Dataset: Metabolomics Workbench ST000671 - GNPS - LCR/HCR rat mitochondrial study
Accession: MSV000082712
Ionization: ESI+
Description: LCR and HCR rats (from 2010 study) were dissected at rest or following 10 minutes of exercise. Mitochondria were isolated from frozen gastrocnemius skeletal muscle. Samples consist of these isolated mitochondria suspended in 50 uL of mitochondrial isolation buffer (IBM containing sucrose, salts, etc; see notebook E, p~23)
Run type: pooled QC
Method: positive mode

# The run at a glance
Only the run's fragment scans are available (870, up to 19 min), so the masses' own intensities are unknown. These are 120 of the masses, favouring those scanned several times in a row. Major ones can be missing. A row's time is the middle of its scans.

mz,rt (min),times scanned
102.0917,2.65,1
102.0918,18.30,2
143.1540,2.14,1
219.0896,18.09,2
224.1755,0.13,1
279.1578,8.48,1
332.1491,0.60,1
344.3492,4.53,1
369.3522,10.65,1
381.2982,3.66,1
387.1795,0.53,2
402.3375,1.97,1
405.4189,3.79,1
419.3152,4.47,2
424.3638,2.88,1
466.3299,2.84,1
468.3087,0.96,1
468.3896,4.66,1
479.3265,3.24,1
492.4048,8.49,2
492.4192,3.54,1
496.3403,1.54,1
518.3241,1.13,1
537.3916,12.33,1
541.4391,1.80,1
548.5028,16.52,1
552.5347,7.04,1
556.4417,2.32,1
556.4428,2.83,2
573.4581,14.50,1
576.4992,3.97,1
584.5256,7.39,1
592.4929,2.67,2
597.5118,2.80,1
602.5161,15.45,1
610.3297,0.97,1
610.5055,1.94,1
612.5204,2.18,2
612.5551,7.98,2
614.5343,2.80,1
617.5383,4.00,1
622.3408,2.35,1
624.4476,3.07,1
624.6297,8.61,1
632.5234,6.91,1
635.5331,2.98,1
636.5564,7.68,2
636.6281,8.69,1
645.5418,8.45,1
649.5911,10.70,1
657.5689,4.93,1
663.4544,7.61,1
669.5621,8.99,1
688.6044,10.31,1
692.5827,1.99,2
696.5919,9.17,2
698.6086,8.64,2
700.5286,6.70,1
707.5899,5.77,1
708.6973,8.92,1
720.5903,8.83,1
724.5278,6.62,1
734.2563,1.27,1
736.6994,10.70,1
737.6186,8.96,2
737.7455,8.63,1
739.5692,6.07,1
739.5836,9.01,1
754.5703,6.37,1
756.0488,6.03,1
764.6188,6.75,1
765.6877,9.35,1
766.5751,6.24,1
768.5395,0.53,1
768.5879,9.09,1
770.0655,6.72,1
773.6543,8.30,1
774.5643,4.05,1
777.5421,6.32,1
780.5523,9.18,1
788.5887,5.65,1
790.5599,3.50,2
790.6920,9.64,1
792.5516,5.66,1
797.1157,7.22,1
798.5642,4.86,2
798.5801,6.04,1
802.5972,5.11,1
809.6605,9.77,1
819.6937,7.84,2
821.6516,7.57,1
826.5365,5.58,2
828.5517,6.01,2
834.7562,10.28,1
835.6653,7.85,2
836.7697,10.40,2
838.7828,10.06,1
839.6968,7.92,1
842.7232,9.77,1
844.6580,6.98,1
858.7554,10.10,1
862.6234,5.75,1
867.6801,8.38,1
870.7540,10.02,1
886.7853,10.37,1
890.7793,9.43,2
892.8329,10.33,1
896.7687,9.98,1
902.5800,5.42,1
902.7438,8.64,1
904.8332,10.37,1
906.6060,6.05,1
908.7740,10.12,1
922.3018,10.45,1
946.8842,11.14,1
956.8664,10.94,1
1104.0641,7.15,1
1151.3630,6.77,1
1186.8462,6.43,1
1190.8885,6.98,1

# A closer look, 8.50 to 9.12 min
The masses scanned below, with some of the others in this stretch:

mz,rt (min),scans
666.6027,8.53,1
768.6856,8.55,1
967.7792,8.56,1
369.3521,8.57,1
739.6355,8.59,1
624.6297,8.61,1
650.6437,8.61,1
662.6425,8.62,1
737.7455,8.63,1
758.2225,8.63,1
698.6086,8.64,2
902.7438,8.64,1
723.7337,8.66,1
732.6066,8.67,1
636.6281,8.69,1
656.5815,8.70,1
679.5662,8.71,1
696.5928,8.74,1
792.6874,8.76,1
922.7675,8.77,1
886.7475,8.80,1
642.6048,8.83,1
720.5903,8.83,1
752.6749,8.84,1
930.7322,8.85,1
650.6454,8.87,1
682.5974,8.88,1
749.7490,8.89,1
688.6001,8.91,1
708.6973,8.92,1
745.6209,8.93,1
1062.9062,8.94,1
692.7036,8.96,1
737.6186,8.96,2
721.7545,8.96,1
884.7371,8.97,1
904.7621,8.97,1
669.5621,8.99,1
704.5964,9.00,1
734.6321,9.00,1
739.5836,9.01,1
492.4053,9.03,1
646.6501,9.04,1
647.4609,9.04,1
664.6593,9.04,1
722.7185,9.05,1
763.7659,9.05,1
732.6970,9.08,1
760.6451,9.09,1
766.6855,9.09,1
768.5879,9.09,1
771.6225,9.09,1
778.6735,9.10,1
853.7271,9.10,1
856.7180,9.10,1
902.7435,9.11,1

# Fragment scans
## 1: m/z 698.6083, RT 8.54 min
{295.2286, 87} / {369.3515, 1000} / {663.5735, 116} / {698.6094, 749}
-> Likely formula C45H76O4 ([M+NH4]+, ion C45H80NO4+). Class: Steroids and steroid derivatives.
Annotated peaks: 698.6094 precursor; 663.5735 C45H75O3+; 369.3515 C27H45+; 295.2286 C18H31O3+

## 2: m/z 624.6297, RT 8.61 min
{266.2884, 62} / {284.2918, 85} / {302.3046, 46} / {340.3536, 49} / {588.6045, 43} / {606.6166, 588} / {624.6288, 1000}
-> [M+H]+ of Cer 40:0;O2, C40H81NO3; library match, given at the level the spectrum supports.
Annotated peaks: 624.6288 precursor; 606.6166 C40H80NO2+; 302.3046 C18H40NO2+

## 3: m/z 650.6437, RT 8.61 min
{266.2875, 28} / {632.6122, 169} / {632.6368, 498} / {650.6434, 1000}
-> The ion is C42H84NO3+. Class: Sphingolipids.
Annotated peaks: 650.6434 precursor; 632.6368 C42H82NO2+

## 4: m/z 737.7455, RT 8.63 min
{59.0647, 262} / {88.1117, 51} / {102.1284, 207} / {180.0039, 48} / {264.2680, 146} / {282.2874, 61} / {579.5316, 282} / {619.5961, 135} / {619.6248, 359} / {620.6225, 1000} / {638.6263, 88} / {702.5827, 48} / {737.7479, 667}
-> Tentatively the lipid Cer 47:1;O2 (C47H93NO3, [M+NH4]+).
Annotated peaks: 737.7479 precursor; 264.2680 C18H34N+; 102.1284 C6H16N+; 88.1117 C5H14N+

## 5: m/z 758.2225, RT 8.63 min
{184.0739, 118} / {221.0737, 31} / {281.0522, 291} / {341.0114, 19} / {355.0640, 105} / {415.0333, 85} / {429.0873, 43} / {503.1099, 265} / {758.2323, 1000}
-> Likely siloxane background ion.

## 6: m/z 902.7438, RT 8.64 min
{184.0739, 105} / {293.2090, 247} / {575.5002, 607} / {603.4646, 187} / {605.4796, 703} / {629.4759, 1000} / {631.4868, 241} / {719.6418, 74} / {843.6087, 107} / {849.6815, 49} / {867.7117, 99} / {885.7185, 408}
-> Best ion formula, uncertain: C55H100NO8+.
Annotated peaks: 885.7185 C55H97O8+; 867.7117 C55H95O7+; 719.6418 C42H87O8+; 629.4759 C39H65O6+; 605.4796 C37H65O6+; 603.4646 C37H63O6+

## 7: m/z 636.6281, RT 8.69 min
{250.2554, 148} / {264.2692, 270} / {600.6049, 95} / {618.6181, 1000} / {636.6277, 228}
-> The ion is C41H82NO3+. Class: Sphingolipids.
Annotated peaks: 636.6277 precursor; 618.6181 C41H80NO2+; 264.2692 C18H34N+

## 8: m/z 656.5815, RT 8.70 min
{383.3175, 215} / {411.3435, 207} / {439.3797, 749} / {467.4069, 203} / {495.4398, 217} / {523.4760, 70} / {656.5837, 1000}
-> triacylglycerol; TG 36:0; C39H74O6; [M+NH4]+.
Annotated peaks: 656.5837 precursor; 495.4398 C31H59O4+; 439.3797 C27H51O4+; 383.3175 C23H43O4+

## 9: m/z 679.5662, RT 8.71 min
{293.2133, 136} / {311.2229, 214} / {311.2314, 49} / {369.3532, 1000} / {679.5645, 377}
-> The ion is C45H75O4+. Class: Steroids and steroid derivatives.
Annotated peaks: 679.5645 precursor; 369.3532 C27H45+; 311.2229 C18H31O4+; 293.2133 C18H29O3+

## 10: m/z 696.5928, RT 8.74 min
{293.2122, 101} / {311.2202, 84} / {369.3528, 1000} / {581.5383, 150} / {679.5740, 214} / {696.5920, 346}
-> Likely formula C45H74O4 ([M+NH4]+, ion C45H78NO4+). Class: Steroids and steroid derivatives. A better scan would help confirm this.
Annotated peaks: 696.5920 precursor; 369.3528 C27H45+; 293.2122 C18H29O3+

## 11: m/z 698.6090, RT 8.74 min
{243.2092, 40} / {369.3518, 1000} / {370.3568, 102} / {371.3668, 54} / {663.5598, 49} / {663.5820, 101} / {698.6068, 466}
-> Likely formula C45H76O4 ([M+NH4]+, ion C45H80NO4+). Class: Steroids and steroid derivatives. A better scan would help confirm this.
Annotated peaks: 698.6068 precursor; 371.3668 C27H47+; 369.3518 C27H45+

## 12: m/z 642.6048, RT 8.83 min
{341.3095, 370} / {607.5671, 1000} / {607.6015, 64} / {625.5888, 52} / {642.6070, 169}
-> The ion is C39H80NO5+. Class: Glycerolipids.
Annotated peaks: 642.6070 precursor; 607.5671 C39H75O4+; 341.3095 C24H39N+•

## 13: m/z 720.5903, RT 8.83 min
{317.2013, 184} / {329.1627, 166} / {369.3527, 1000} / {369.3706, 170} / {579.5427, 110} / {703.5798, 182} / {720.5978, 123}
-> Best ion formula, uncertain: C45H79NNaO4+. This ion alone may not settle the call.
Annotated peaks: 720.5978 precursor; 369.3527 C27H45+

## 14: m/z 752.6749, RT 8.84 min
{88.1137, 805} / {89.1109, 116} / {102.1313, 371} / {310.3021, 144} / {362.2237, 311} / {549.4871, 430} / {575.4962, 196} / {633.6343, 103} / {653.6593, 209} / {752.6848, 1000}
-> Best ion formula, uncertain: C46H90NO6+.

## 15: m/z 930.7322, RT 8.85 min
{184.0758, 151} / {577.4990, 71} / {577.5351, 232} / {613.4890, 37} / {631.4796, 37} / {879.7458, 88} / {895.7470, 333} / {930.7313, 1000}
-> Best ion formula, uncertain: C56H101NO7P+.

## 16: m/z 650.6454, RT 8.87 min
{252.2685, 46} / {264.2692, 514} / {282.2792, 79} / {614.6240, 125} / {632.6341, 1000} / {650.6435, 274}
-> Cer 18:1;O2/24:0, C42H83NO3, [M+H]+; ceramide by its class-specific fragments.
Annotated peaks: 650.6435 precursor; 632.6341 C42H82NO2+; 614.6240 C42H80NO+; 282.2792 C18H36NO+; 264.2692 C18H34N+; 252.2685 C17H34N+

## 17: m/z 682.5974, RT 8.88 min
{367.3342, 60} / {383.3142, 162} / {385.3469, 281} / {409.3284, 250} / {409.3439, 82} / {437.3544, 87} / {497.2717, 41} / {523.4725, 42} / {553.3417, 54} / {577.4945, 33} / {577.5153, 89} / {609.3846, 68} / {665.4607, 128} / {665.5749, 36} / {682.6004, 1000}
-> The ion is C41H80NO6+. A better scan would help confirm this.

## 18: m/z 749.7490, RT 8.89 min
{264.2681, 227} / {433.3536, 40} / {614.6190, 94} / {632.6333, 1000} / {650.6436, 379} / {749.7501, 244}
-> Lipid Cer 48:2;O2 (C48H93NO3, [M+NH4]+); chains and positions are not fixed.
Annotated peaks: 749.7501 precursor; 650.6436 C42H84NO3+; 632.6333 C42H82NO2+; 264.2681 C18H34N+

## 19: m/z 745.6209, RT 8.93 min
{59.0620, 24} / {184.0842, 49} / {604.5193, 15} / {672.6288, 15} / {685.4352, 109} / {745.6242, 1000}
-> Best ion formula, uncertain: C42H86N2O6P+. A better scan would help confirm this.

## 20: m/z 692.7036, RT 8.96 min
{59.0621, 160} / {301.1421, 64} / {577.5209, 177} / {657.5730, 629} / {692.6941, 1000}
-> Likely inorganic or metal-containing ion.

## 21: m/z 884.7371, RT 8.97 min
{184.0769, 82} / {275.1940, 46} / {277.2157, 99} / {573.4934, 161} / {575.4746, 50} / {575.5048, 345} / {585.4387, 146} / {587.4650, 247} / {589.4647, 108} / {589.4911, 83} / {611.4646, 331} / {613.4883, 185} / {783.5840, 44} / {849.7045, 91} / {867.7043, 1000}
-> Likely formula C55H94O7 ([M+NH4]+, ion C55H98NO7+). Class: Glycerolipids.
Annotated peaks: 867.7043 C55H95O7+; 611.4646 C39H63O5+; 587.4650 C37H63O5+; 585.4387 C36H59NO5+•; 575.5048 C37H67O4+; 277.2157 C18H29O2+; 184.0769 C12H10NO+

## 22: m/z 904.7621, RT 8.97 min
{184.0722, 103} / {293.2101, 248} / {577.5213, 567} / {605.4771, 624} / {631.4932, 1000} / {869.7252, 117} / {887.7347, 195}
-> Level 3: C55H98O8 | [M+NH4]+ | TG 52:4;O2 or isomer.
Annotated peaks: 887.7347 C55H99O8+; 631.4932 C39H67O6+; 605.4771 C37H65O6+; 577.5213 C37H69O4+; 293.2101 C18H29O3+

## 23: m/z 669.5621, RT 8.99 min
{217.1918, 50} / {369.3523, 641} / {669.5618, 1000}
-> Likely formula C47H72O2 ([M+H]+, ion C47H73O2+). A better scan would help confirm this.
Ranked candidates for C47H72O2 [M+H]+: CC(C=CC1=C(C)CCCC1(C)C)=CC=CC(C)=CC(=O)OC1CCC2(C)C(=CCC3C2CCC2(C)C(C(C)CCCC(C)C)CCC32)C1: 0.18; CC(C=CC1=C(C)CCCC1(C)C)=CC=CC(C)=CC(=O)OC1CCC2(C)C(=CCC3C4CC(C(C)CCCC(C)C)CC4(C)CCC32)C1: 0.08; none of these: 0.74
Annotated peaks: 669.5618 precursor; 369.3523 C27H45+

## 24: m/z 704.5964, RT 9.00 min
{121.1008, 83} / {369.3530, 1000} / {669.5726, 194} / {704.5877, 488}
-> Likely the lipid CE 20:5;O (C47H74O3, [M+NH4]+).
Annotated peaks: 369.3530 C27H45+; 121.1008 C9H13+

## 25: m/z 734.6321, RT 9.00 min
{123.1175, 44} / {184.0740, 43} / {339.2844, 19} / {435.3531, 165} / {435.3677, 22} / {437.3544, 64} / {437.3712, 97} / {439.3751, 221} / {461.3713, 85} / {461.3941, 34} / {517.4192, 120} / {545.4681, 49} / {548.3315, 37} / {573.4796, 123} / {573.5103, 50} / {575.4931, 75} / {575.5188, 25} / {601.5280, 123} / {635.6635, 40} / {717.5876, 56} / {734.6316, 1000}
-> The ion is C45H84NO6+.

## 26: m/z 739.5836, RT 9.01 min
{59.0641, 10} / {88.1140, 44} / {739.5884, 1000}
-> The ion is C45H80NaO6+. This ion alone may not settle the call.

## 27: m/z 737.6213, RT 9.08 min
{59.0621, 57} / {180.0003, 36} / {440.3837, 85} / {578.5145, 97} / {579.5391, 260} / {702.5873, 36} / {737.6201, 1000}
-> Best ion formula, uncertain: C47H81N2O4+. This ion alone may not settle the call.
Annotated peaks: 737.6201 precursor; 702.5873 C47H76NO3+; 578.5145 C36H68NO4+

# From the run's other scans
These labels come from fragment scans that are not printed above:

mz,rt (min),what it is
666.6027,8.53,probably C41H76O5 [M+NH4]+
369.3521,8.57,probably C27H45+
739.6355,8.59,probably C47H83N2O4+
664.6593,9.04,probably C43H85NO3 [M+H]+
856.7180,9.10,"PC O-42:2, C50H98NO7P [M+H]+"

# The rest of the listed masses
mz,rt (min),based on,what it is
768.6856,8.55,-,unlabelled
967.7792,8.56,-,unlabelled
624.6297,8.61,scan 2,"putatively Cer 40:0;O2, C40H81NO3 [M+H]+"
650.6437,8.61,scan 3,C42H84NO3+
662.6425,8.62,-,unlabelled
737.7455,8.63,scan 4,"tentatively Cer 47:1;O2, C47H93NO3 [M+NH4]+"
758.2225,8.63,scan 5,probably a siloxane background ion
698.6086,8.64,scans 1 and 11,probably C45H76O4 [M+NH4]+
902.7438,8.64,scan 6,tentatively C55H100NO8+
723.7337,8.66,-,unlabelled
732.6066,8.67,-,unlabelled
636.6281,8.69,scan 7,C41H82NO3+
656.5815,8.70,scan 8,"TG 36:0, C39H74O6 [M+NH4]+"
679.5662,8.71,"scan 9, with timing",probably [M+H]+ of the molecule that gives 696.5928 (C45H74O4)
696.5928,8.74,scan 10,probably C45H74O4 [M+NH4]+
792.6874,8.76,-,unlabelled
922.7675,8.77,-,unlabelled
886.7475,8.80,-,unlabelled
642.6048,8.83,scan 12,C39H80NO5+
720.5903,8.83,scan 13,tentatively C45H79NNaO4+
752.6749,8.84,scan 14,tentatively C46H90NO6+
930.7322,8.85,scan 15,tentatively C56H101NO7P+
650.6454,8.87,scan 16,"Cer 18:1;O2/24:0, C42H83NO3 [M+H]+"
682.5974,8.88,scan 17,probably C41H80NO6+
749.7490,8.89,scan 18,"Cer 48:2;O2, C48H93NO3 [M+NH4]+"
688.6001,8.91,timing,probably [M+K]+ of the molecule that gives 650.6454 (Cer 18:1;O2/24:0)
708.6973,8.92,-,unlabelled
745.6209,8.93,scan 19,tentatively C42H86N2O6P+
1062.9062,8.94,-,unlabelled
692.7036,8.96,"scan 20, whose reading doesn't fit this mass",unlabelled
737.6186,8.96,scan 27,tentatively C47H81N2O4+
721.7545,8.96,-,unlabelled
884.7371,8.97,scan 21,probably C55H94O7 [M+NH4]+
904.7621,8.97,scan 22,"tentatively TG 52:4;O2 or an isomer, C55H98O8 [M+NH4]+"
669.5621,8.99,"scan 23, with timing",probably [M+H-H2O]+ of the molecule that gives 704.5964 (likely CE 20:5;O)
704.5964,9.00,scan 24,"likely CE 20:5;O, C47H74O3 [M+NH4]+"
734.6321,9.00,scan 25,probably C45H84NO6+
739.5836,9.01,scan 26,probably C45H80NaO6+
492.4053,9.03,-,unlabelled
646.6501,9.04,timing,probably [M+H-H2O]+ of the molecule that gives 664.6593 (C43H85NO3)
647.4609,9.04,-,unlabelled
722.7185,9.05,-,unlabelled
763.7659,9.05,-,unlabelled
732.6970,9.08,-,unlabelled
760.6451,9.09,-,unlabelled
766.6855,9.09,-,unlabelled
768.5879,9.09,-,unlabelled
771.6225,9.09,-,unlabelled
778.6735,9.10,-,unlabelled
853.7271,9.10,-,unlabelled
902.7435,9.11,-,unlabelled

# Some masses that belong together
- At 8.74 min, 2 masses probably come from one molecule, C45H74O4: 696.5928 [M+NH4]+ and 679.5662 [M+H]+.
- At 8.87 min, 2 masses probably come from one molecule, Cer 18:1;O2/24:0 (C42H83NO3): 650.6454 [M+H]+ and 688.6001 [M+K]+.
- At 9.00 min, 2 masses probably come from one molecule, likely CE 20:5;O (C47H74O3): 704.5964 [M+NH4]+ and 669.5621 [M+H-H2O]+.
- At 9.04 min, 2 masses probably come from one molecule, C43H85NO3: 664.6593 [M+H]+ and 646.6501 [M+H-H2O]+.